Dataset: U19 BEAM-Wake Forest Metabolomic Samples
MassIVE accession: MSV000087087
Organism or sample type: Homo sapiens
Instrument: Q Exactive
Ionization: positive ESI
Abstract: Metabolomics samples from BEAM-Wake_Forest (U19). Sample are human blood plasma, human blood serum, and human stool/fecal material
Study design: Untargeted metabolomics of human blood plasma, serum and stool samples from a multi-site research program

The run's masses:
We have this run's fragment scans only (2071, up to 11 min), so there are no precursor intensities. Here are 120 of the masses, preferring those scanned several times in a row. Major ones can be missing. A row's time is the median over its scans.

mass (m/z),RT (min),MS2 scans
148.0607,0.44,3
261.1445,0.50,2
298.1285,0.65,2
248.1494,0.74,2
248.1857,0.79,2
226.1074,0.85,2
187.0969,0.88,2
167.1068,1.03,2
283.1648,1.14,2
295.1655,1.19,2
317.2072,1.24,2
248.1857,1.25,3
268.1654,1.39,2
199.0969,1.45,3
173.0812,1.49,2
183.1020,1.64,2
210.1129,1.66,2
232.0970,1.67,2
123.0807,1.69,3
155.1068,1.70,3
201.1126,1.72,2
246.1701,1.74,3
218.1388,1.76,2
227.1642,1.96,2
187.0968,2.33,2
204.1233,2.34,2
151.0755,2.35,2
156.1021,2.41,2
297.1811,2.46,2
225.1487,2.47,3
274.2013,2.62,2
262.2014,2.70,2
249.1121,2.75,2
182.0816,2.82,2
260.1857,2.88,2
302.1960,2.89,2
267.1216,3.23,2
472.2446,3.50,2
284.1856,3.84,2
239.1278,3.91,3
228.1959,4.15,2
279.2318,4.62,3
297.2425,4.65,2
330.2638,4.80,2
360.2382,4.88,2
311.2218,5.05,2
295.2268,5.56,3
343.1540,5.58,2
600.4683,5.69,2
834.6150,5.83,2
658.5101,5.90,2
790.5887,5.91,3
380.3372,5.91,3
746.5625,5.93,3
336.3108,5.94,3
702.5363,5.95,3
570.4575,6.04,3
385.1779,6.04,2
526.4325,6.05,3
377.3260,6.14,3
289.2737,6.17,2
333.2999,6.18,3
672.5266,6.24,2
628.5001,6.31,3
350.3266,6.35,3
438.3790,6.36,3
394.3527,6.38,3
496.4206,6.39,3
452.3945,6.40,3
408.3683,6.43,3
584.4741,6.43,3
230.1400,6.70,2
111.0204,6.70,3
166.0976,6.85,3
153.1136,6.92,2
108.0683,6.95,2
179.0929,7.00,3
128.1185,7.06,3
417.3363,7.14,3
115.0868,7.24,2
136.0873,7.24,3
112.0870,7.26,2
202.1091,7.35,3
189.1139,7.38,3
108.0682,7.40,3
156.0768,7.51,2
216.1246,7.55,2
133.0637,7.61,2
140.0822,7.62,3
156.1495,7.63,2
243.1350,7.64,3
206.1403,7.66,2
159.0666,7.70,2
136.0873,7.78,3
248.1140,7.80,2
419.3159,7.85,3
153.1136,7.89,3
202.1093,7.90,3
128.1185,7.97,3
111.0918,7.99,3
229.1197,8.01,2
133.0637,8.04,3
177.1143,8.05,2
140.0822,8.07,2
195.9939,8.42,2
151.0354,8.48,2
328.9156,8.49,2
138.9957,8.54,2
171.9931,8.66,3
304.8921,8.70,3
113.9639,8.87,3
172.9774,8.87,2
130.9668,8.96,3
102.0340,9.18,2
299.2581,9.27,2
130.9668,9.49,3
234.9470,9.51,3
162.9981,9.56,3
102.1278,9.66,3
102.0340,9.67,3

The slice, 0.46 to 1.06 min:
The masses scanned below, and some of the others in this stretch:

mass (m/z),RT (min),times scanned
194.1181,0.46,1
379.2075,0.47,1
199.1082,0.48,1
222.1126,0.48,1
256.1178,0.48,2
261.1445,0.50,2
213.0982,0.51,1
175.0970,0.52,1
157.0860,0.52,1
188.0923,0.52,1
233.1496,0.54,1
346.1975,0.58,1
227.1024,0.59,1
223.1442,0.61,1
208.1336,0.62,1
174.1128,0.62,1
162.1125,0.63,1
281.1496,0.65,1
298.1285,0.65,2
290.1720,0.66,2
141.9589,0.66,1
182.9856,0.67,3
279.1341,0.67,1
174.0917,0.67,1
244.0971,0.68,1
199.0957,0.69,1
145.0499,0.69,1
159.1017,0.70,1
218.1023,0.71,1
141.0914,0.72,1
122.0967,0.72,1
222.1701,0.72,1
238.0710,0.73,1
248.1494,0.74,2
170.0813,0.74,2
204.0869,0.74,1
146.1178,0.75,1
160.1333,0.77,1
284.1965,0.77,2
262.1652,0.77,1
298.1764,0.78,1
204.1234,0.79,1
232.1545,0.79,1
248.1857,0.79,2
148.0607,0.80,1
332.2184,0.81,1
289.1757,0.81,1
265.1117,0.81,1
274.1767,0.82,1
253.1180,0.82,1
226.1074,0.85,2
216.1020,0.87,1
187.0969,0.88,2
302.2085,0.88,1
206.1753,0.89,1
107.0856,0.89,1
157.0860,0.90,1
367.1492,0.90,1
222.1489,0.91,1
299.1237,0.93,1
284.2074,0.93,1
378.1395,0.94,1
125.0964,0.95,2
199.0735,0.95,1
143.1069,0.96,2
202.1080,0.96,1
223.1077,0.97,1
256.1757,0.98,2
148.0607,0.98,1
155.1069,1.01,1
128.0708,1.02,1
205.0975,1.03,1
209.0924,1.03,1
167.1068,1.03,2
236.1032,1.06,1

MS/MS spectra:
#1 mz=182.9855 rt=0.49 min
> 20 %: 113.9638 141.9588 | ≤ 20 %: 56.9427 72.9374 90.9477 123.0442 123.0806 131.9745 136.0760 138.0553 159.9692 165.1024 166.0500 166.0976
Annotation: Reads as inorganic or metal-containing ion. Confidence 0.80.

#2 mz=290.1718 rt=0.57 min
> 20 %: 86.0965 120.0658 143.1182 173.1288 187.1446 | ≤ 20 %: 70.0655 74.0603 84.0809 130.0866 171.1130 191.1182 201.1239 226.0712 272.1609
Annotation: Ion C12H24N3O5+, likely [M+H]+ of C12H23N3O5; structure open. Confidence 0.97.
Peak formulas, by exact mass: 70.0655 = C4H8N+; 74.0603 = C3H8NO+; 84.0809 = C5H10N+; 86.0965 = C5H12N+; 120.0658 = C4H10NO3+; 130.0866 = C6H12NO2+; 143.1182 = C7H15N2O+; 171.1130 = C8H15N2O2+; 173.1288 = C8H17N2O2+; 187.1446 = C9H19N2O2+; 191.1182 = C11H15N2O+; 201.1239 = C9H17N2O3+ (C3H7NO2 lost); 272.1609 = C12H22N3O4+ (H2O lost)

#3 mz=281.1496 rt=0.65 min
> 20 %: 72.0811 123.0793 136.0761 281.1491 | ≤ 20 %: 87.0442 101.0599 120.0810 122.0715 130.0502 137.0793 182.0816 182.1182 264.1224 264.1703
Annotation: Ion C14H21N2O4+, likely [M+H]+ of C14H20N2O4; structure open. Confidence 0.93. Likely class: Carboxylic acids and derivatives.
Peak formulas, by exact mass: 72.0811 = C4H10N+; 87.0442 = C4H7O2+; 101.0599 = C5H9O2+; 120.0810 = C8H10N+; 130.0502 = C5H8NO3+; 136.0761 = C8H10NO+; 182.0816 = C9H12NO3+ (C5H9NO lost); 182.1182 = C10H16NO2+ (C4H5NO2 lost); 264.1224 = C14H18NO4+ (NH3 lost); 281.1491 = precursor

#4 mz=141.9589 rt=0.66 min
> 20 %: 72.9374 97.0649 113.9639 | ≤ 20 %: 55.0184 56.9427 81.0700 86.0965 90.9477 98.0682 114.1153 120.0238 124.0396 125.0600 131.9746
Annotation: Likely iron adduct ion: FeC3H4NO2+. Confidence 0.97.

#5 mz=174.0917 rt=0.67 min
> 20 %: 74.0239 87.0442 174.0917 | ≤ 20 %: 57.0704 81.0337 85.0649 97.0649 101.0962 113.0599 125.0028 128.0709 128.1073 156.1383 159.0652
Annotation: Best ion formula, uncertain: C11H12NO+. A better scan would help confirm this.

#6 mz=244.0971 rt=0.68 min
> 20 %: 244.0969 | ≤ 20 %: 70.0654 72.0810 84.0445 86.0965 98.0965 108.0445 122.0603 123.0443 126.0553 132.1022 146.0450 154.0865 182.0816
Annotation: Ion C14H14NO3+, likely [M+H]+ of C14H13NO3; structure open.

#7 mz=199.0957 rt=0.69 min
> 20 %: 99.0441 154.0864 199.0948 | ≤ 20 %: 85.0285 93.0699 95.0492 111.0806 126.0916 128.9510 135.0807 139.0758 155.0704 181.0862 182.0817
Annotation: Neutral losses: H2O to 181.0862, C2H4O2 to 139.0758, CH2O2 + H2O to 135.0807. Small ions: 155.0704 C8H11O3+, 154.0864 C8H12NO2+, 139.0758 C8H11O2+, 135.0807 C9H11O+, 126.0916 C7H12NO+, 111.0806 C7H11O+, 99.0441 C5H7O2+, 95.0492 C6H7O+, 93.0699 C7H9+, 85.0285 C4H5O2+.

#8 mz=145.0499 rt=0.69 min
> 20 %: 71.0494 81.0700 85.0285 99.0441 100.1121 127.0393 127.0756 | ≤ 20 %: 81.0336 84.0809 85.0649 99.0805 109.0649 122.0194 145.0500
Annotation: Neutral losses: H2O to 127.0393, CH2O2 to 99.0441, C2H4O2 to 85.0285, C2H2O3 to 71.0494. Small ions: 127.0393 C6H7O3+, 99.0441 C5H7O2+, 85.0649 C5H9O+, 85.0285 C4H5O2+, 81.0336 C5H5O+, 71.0494 C4H7O+.

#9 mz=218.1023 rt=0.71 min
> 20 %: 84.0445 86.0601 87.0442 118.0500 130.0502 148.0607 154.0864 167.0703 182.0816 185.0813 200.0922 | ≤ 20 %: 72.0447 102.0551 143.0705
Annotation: [M+H]+ of C9H15NO5; a weak lead is 2-(butanoylamino)pentanedioic acid, CCCC(=O)NC(CCC(=O)O)C(=O)O or something close to it. Confidence 0.52. Likely class: Carboxylic acids and derivatives.
Structure candidates for C9H15NO5 [M+H]+, most likely first: 2-(butanoylamino)pentanedioic acid, CCCC(=O)NC(CCC(=O)O)C(=O)O 26%; none of these 74%
Peak formulas, by exact mass: 72.0447 = C3H6NO+; 84.0445 = C4H6NO+; 86.0601 = C4H8NO+; 87.0442 = C4H7O2+; 102.0551 = C4H8NO2+; 118.0500 = C4H8NO3+; 130.0502 = C5H8NO3+ (C4H8O2 lost); 143.0705 = C7H11O3+ (C2H5NO2 lost); 148.0607 = C5H10NO4+ (C4H6O lost); 154.0864 = C8H12NO2+ (CH2O2 + H2O lost); 182.0816 = C9H12NO3+ (2 H2O lost); 200.0922 = C9H14NO4+ (H2O lost)

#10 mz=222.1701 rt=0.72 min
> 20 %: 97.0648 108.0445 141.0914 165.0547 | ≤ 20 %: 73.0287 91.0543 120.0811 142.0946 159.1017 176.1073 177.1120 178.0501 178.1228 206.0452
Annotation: Ion C10H24NO4+, likely [M+NH4]+ of C10H20O4; structure open. Confidence 0.94.
Peak formulas, by exact mass: 73.0287 = C3H5O2+; 91.0543 = C7H7+; 97.0648 = C6H9O+; 141.0914 = C8H13O2+; 159.1017 = C8H15O3+; 177.1120 = C8H17O4+ (C2H7N lost)

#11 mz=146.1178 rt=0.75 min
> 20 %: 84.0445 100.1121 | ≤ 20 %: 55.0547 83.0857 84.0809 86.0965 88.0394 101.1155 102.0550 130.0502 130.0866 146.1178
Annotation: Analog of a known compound (CC(O)CNC(C)C(=O)O); mass difference -1.9793, +CH2 -O. Likely C7H15NO2, observed as [M+H]+. The formula is firmer than the structure.
Peak formulas, by exact mass: 84.0445 = C4H6NO+; 84.0809 = C5H10N+ (C2H6O2 lost); 86.0965 = C5H12N+ (C2H4O2 lost); 100.1121 = C6H14N+ (CH2O2 lost); 102.0550 = C4H8NO2+ (C3H8 lost); 130.0866 = C6H12NO2+ (CH4 lost); 146.1178 = precursor

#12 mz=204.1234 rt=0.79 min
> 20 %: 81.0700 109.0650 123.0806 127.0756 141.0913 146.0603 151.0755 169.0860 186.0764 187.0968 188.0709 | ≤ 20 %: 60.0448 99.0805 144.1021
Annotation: Ion formula C9H18NO4+; adduct and structure open. Confidence 1.00.
Peak formulas, by exact mass: 81.0700 = C6H9+; 99.0805 = C6H11O+; 109.0650 = C7H9O+; 123.0806 = C8H11O+; 127.0756 = C7H11O2+ (C2H7NO2 lost); 141.0913 = C8H13O2+ (CH5NO2 lost); 151.0755 = C9H11O2+ (2 H2O + NH3 lost); 169.0860 = C9H13O3+ (H2O + NH3 lost); 187.0968 = C9H15O4+ (NH3 lost)

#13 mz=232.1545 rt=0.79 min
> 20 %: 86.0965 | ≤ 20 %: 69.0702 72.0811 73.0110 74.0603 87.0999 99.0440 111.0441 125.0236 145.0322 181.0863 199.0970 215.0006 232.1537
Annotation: Ion formula C11H22NO4+; adduct and structure open. Confidence 1.00. Likely class: Carboxylic acids and derivatives.
Peak formulas, by exact mass: 69.0702 = C5H9+; 72.0811 = C4H10N+; 74.0603 = C3H8NO+; 86.0965 = C5H12N+; 99.0440 = C5H7O2+; 111.0441 = C6H7O2+; 125.0236 = C6H5O3+; 232.1537 = precursor

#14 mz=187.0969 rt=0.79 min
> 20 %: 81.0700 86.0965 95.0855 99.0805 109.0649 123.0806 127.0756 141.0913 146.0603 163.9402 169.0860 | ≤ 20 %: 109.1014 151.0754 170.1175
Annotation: Formula only (level 4): ion C9H15O4+; adduct uncertain.
Peak formulas, by exact mass: 81.0700 = C6H9+; 95.0855 = C7H11+ (C2H4O4 lost); 99.0805 = C6H11O+ (C3H4O3 lost); 109.0649 = C7H9O+ (C2H6O3 lost); 109.1014 = C8H13+ (CH2O4 lost); 123.0806 = C8H11O+ (CH2O2 + H2O lost); 127.0756 = C7H11O2+ (C2H4O2 lost); 141.0913 = C8H13O2+ (CH2O2 lost); 151.0754 = C9H11O2+ (2 H2O lost); 169.0860 = C9H13O3+ (H2O lost)

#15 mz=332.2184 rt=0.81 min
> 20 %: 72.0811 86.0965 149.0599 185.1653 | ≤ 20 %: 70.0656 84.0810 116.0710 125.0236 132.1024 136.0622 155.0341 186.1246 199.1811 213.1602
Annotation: Ion C15H30N3O5+, likely [M+H]+ of C15H29N3O5; structure open. Confidence 0.95.
Peak formulas, by exact mass: 70.0656 = C4H8N+; 72.0811 = C4H10N+; 84.0810 = C5H10N+; 86.0965 = C5H12N+; 116.0710 = C5H10NO2+; 125.0236 = C6H5O3+; 132.1024 = C6H14NO2+; 149.0599 = C9H9O2+; 155.0341 = C7H7O4+; 185.1653 = C10H21N2O+; 186.1246 = C8H16N3O2+; 199.1811 = C11H23N2O+; 213.1602 = C11H21N2O2+

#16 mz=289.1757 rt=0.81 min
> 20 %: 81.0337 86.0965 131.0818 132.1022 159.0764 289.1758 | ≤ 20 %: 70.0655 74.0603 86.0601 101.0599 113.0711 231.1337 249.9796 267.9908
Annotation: Ion formula C13H25N2O5+; adduct and structure open. Confidence 0.93.
Peak formulas, by exact mass: 70.0655 = C4H8N+; 74.0603 = C3H8NO+; 81.0337 = C5H5O+; 86.0601 = C4H8NO+; 86.0965 = C5H12N+; 101.0599 = C5H9O2+; 113.0711 = C5H9N2O+; 131.0818 = C5H11N2O2+; 132.1022 = C6H14NO2+; 159.0764 = C6H11N2O3+; 231.1337 = C10H19N2O4+ (C3H6O lost); 289.1758 = precursor

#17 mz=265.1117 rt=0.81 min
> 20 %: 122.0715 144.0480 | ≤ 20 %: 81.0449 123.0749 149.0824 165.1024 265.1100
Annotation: Ion formula C12H17N4OS+; adduct and structure open. Confidence 1.00. Likely class: Diazines.
Peak formulas, by exact mass: 122.0715 = C6H8N3+; 144.0480 = C6H10NOS+; 165.1024 = C9H13N2O+; 265.1100 = precursor

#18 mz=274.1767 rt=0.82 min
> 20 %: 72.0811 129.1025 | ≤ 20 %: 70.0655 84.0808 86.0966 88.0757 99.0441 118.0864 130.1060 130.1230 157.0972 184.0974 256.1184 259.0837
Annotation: Ion C12H24N3O4+, likely [M+H]+ of C12H23N3O4; structure open. Confidence 0.97.
Structure candidates for C12H23N3O4 [M+H]+, most likely first: Gly-Val-Val, CC(C)C(NC(=O)C(NC(=O)CN)C(C)C)C(=O)O 45%; Val-Gly-Val, CC(C)C(N)C(=O)NCC(=O)NC(C(=O)O)C(C)C 5%; none of these 50%
Peak formulas, by exact mass: 72.0811 = C4H10N+; 86.0966 = C5H12N+; 118.0864 = C5H12NO2+; 129.1025 = C6H13N2O+; 157.0972 = C7H13N2O2+

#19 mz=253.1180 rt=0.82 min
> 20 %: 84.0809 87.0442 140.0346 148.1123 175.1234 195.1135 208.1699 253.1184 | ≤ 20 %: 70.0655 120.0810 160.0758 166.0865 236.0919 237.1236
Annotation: Best ion formula, uncertain: C12H17N2O4+. Confidence 0.81.
Peak formulas, by exact mass: 70.0655 = C4H8N+; 84.0809 = C5H10N+; 87.0442 = C4H7O2+; 120.0810 = C8H10N+; 140.0346 = C6H6NO3+; 148.1123 = C10H14N+; 160.0758 = C10H10NO+ (C2H7NO3 lost); 166.0865 = C9H12NO2+ (C3H5NO2 lost); 175.1234 = C11H15N2+ (CH2O4 lost); 195.1135 = C10H15N2O2+ (C2H2O2 lost); 236.0919 = C12H14NO4+ (NH3 lost); 253.1184 = precursor

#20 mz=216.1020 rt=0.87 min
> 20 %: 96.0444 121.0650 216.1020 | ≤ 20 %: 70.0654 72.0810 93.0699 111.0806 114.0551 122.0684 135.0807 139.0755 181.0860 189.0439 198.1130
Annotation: Best ion formula, uncertain: C13H14NO2+. Confidence 0.57.
Peak formulas, by exact mass: 70.0654 = C4H8N+; 93.0699 = C7H9+; 96.0444 = C5H6NO+; 111.0806 = C7H11O+; 114.0551 = C5H8NO2+; 121.0650 = C8H9O+ (C5H5NO lost); 135.0807 = C9H11O+ (C4H3NO lost); 139.0755 = C8H11O2+ (C5H3N lost); 216.1020 = precursor

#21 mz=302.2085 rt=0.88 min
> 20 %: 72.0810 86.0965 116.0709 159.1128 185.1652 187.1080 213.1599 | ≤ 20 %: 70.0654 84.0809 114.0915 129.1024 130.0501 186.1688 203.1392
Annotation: Ion C14H28N3O4+, likely [M+H]+ of C14H27N3O4; structure open. Confidence 0.94. Likely class: Polypeptides.
Peak formulas, by exact mass: 70.0654 = C4H8N+; 72.0810 = C4H10N+; 84.0809 = C5H10N+; 86.0965 = C5H12N+; 114.0915 = C6H12NO+; 116.0709 = C5H10NO2+; 129.1024 = C6H13N2O+; 130.0501 = C5H8NO3+; 159.1128 = C7H15N2O2+; 185.1652 = C10H21N2O+; 187.1080 = C8H15N2O3+; 203.1392 = C9H19N2O3+ (C5H9NO lost); 213.1599 = C11H21N2O2+ (C3H7NO2 lost)

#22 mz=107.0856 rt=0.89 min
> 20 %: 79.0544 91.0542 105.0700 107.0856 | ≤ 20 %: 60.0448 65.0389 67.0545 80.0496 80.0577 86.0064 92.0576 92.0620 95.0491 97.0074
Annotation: Ion formula C8H11+; adduct and structure open. Confidence 1.00.
Structure candidates for C8H12O [M+H-H2O]+, most likely first: 2,5-dimethylcyclohexa-2,4-dien-1-ol, CC1=CC=C(C)C(O)C1 7%; 1,5-dimethylcyclohexa-2,4-dien-1-ol, CC1=CC=CC(C)(O)C1 6%; 1,4-dimethylcyclohexa-2,4-dien-1-ol, CC1=CCC(C)(O)C=C1 5%; none of these 82%
Peak formulas, by exact mass: 65.0389 = C5H5+ (C3H6 lost); 67.0545 = C5H7+ (C3H4 lost); 79.0544 = C6H7+ (C2H4 lost); 91.0542 = C7H7+ (CH4 lost); 107.0856 = precursor

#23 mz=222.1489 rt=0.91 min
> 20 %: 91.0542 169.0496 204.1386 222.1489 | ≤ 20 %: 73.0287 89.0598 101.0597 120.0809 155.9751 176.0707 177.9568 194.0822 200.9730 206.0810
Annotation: Ion formula C13H20NO2+; adduct and structure open. Confidence 0.97.
Peak formulas, by exact mass: 73.0287 = C3H5O2+; 91.0542 = C7H7+; 101.0597 = C5H9O2+; 120.0809 = C8H10N+; 204.1386 = C13H18NO+ (H2O lost); 222.1489 = precursor

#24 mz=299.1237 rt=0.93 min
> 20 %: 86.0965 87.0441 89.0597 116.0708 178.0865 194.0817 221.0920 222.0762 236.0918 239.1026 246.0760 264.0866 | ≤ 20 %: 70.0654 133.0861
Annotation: Best ion formula, uncertain: C13H19N2O6+. Confidence 0.74.
Structure candidates for C13H15NO6 [M+NH4]+, most likely first: O=C(O)CCc1cc(O)c2n(c1=O)C(C(=O)O)CCC2 16%; none of these 84%
Peak formulas, by exact mass: 70.0654 = C4H8N+; 86.0965 = C5H12N+; 87.0441 = C4H7O2+; 89.0597 = C4H9O2+; 116.0708 = C5H10NO2+; 133.0861 = C6H13O3+; 178.0865 = C10H12NO2+; 194.0817 = C10H12NO3+; 221.0920 = C11H13N2O3+ (C2H6O3 lost); 222.0762 = C11H12NO4+ (C2H7NO2 lost); 236.0918 = C12H14NO4+ (CH5NO2 lost); 239.1026 = C11H15N2O4+ (C2H4O2 lost); 246.0760 = C13H12NO4+ (2 H2O + NH3 lost); 264.0866 = C13H14NO5+ (H2O + NH3 lost)

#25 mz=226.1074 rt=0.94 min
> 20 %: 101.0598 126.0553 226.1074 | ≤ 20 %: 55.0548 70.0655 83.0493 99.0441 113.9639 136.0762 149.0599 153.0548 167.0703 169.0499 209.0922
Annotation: Ion C11H16NO4+, likely [M+H]+ of C11H15NO4; structure open. Confidence 0.85.
Peak formulas, by exact mass: 55.0548 = C4H7+; 70.0655 = C4H8N+; 83.0493 = C5H7O+; 99.0441 = C5H7O2+; 101.0598 = C5H9O2+; 126.0553 = C6H8NO2+; 136.0762 = C8H10NO+ (C3H6O3 lost); 149.0599 = C9H9O2+ (C2H7NO2 lost); 153.0548 = C8H9O3+ (C3H7NO lost); 167.0703 = C9H11O3+ (C2H5NO lost); 169.0499 = C8H9O4+ (C3H7N lost); 226.1074 = precursor

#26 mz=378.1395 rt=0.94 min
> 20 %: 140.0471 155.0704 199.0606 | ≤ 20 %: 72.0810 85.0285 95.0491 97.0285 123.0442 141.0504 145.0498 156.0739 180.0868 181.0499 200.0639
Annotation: Glucosyringic acid, COc1cc(C(=O)O)cc(OC)c1OC1OC(CO)C(O)C(O)C1O or a close isomer (C15H20O10, [M+NH4]+). Confidence 0.93. Likely class: Tannins.
Structure candidates for C15H20O10 [M+NH4]+, most likely first: Glucosyringic acid, COc1cc(C(=O)O)cc(OC)c1OC1OC(CO)C(O)C(O)C1O 40%; Benzoic acid + 1O, 2MeO, O-Hex, COc1cc(C(=O)OC2OC(CO)C(O)C(O)C2O)cc(OC)c1O 12%; none of these 48%
Peak formulas, by exact mass: 85.0285 = C4H5O2+; 95.0491 = C6H7O+; 123.0442 = C7H7O2+; 140.0471 = C7H8O3+•; 155.0704 = C8H11O3+; 180.0868 = C6H14NO5+; 181.0499 = C9H9O4+; 199.0606 = C9H11O5+

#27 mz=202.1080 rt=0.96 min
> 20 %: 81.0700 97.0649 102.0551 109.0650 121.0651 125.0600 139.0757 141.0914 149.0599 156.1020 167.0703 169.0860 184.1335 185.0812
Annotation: Ion formula C9H16NO4+; adduct and structure open. Confidence 0.99.
Peak formulas, by exact mass: 81.0700 = C6H9+; 97.0649 = C6H9O+; 109.0650 = C7H9O+ (C2H7NO3 lost); 121.0651 = C8H9O+; 125.0600 = C7H9O2+ (C2H7NO2 lost); 139.0757 = C8H11O2+ (CH5NO2 lost); 141.0914 = C8H13O2+ (CH3NO2 lost); 149.0599 = C9H9O2+ (2 H2O + NH3 lost); 156.1020 = C8H14NO2+ (CH2O2 lost); 167.0703 = C9H11O3+ (H2O + NH3 lost); 185.0812 = C9H13O4+ (NH3 lost)

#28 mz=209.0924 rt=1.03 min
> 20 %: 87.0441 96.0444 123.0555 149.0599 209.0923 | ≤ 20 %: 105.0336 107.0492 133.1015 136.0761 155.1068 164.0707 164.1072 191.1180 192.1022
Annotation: Ion formula C10H13N2O3+; adduct and structure open. Confidence 0.99.
Peak formulas, by exact mass: 87.0441 = C4H7O2+; 96.0444 = C5H6NO+; 105.0336 = C7H5O+; 107.0492 = C7H7O+; 123.0555 = C6H7N2O+ (C4H6O2 lost); 136.0761 = C8H10NO+ (C2H3NO2 lost); 149.0599 = C9H9O2+ (CH4N2O lost); 164.0707 = C9H10NO2+ (CH3NO lost); 209.0923 = precursor

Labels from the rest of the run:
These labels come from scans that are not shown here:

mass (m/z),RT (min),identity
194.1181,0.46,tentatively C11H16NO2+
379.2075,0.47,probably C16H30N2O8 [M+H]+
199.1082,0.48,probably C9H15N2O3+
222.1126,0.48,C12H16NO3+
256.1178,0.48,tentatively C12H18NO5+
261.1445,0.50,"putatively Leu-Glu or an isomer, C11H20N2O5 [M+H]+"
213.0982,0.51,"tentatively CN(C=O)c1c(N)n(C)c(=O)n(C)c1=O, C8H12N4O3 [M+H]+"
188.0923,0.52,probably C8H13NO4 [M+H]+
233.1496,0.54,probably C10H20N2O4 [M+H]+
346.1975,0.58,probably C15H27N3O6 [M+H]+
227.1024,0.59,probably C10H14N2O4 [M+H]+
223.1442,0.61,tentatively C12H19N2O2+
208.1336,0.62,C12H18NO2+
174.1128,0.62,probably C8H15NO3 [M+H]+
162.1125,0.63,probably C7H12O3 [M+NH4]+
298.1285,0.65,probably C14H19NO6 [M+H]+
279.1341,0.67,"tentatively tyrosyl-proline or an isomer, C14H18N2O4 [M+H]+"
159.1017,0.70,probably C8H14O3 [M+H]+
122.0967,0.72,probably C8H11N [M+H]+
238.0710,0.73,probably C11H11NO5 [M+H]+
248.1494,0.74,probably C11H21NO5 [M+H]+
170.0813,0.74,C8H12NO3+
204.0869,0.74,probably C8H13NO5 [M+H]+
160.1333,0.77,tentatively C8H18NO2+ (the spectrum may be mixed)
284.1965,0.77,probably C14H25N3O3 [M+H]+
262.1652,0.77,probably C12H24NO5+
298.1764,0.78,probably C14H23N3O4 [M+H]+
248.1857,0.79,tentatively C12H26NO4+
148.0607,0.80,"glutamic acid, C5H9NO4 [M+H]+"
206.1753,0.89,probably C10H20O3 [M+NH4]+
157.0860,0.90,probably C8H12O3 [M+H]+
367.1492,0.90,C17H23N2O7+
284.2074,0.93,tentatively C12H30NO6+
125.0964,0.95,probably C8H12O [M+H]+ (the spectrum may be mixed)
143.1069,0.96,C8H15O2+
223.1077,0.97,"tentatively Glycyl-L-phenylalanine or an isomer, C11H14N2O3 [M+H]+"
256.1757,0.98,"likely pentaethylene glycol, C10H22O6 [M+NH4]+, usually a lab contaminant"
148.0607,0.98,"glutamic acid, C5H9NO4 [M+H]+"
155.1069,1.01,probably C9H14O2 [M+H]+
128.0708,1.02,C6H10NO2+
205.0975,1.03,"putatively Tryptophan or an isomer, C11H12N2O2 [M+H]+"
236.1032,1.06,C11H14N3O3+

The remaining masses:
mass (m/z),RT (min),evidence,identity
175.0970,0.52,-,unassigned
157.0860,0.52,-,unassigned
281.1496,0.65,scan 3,probably C14H20N2O4 [M+H]+
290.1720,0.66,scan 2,probably C12H23N3O5 [M+H]+
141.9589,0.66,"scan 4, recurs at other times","probably an iron adduct ion (perhaps background, or a peak's tail)"
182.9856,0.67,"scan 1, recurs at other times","probably an inorganic or metal-containing ion (perhaps background, or a peak's tail)"
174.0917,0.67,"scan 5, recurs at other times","tentatively C11H12NO+ (perhaps background, or a peak's tail)"
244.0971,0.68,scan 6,probably C14H13NO3 [M+H]+
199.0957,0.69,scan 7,unassigned
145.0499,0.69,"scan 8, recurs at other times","unassigned (perhaps background, or a peak's tail)"
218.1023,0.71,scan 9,"tentatively 2-(butanoylamino)pentanedioic acid or an isomer, C9H15NO5 [M+H]+"
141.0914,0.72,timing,probably [M+H-H2O]+ of the molecule that gives 159.1017 (C8H14O3)
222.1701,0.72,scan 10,probably C10H20O4 [M+NH4]+
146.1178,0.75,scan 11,probably C7H15NO2 [M+H]+
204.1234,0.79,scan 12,C9H18NO4+
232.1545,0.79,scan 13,C11H22NO4+
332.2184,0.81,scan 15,probably C15H29N3O5 [M+H]+
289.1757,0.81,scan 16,C13H25N2O5+
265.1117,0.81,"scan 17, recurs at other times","C12H17N4OS+ (perhaps background, or a peak's tail)"
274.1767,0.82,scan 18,probably C12H23N3O4 [M+H]+
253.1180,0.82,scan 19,tentatively C12H17N2O4+
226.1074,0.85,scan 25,probably C11H15NO4 [M+H]+
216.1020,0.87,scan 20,tentatively C13H14NO2+
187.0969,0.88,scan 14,C9H15O4+
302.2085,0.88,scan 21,probably C14H27N3O4 [M+H]+
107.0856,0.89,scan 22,C8H11+
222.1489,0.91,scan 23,C13H20NO2+
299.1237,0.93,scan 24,tentatively C13H19N2O6+
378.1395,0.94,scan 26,"Glucosyringic acid or an isomer, C15H20O10 [M+NH4]+"
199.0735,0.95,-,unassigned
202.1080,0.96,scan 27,C9H16NO4+
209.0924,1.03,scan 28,C10H13N2O3+
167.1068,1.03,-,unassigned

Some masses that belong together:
- At 0.70 min, 2 masses probably come from one molecule, C8H14O3: 159.1017 [M+H]+ and 141.0914 [M+H-H2O]+.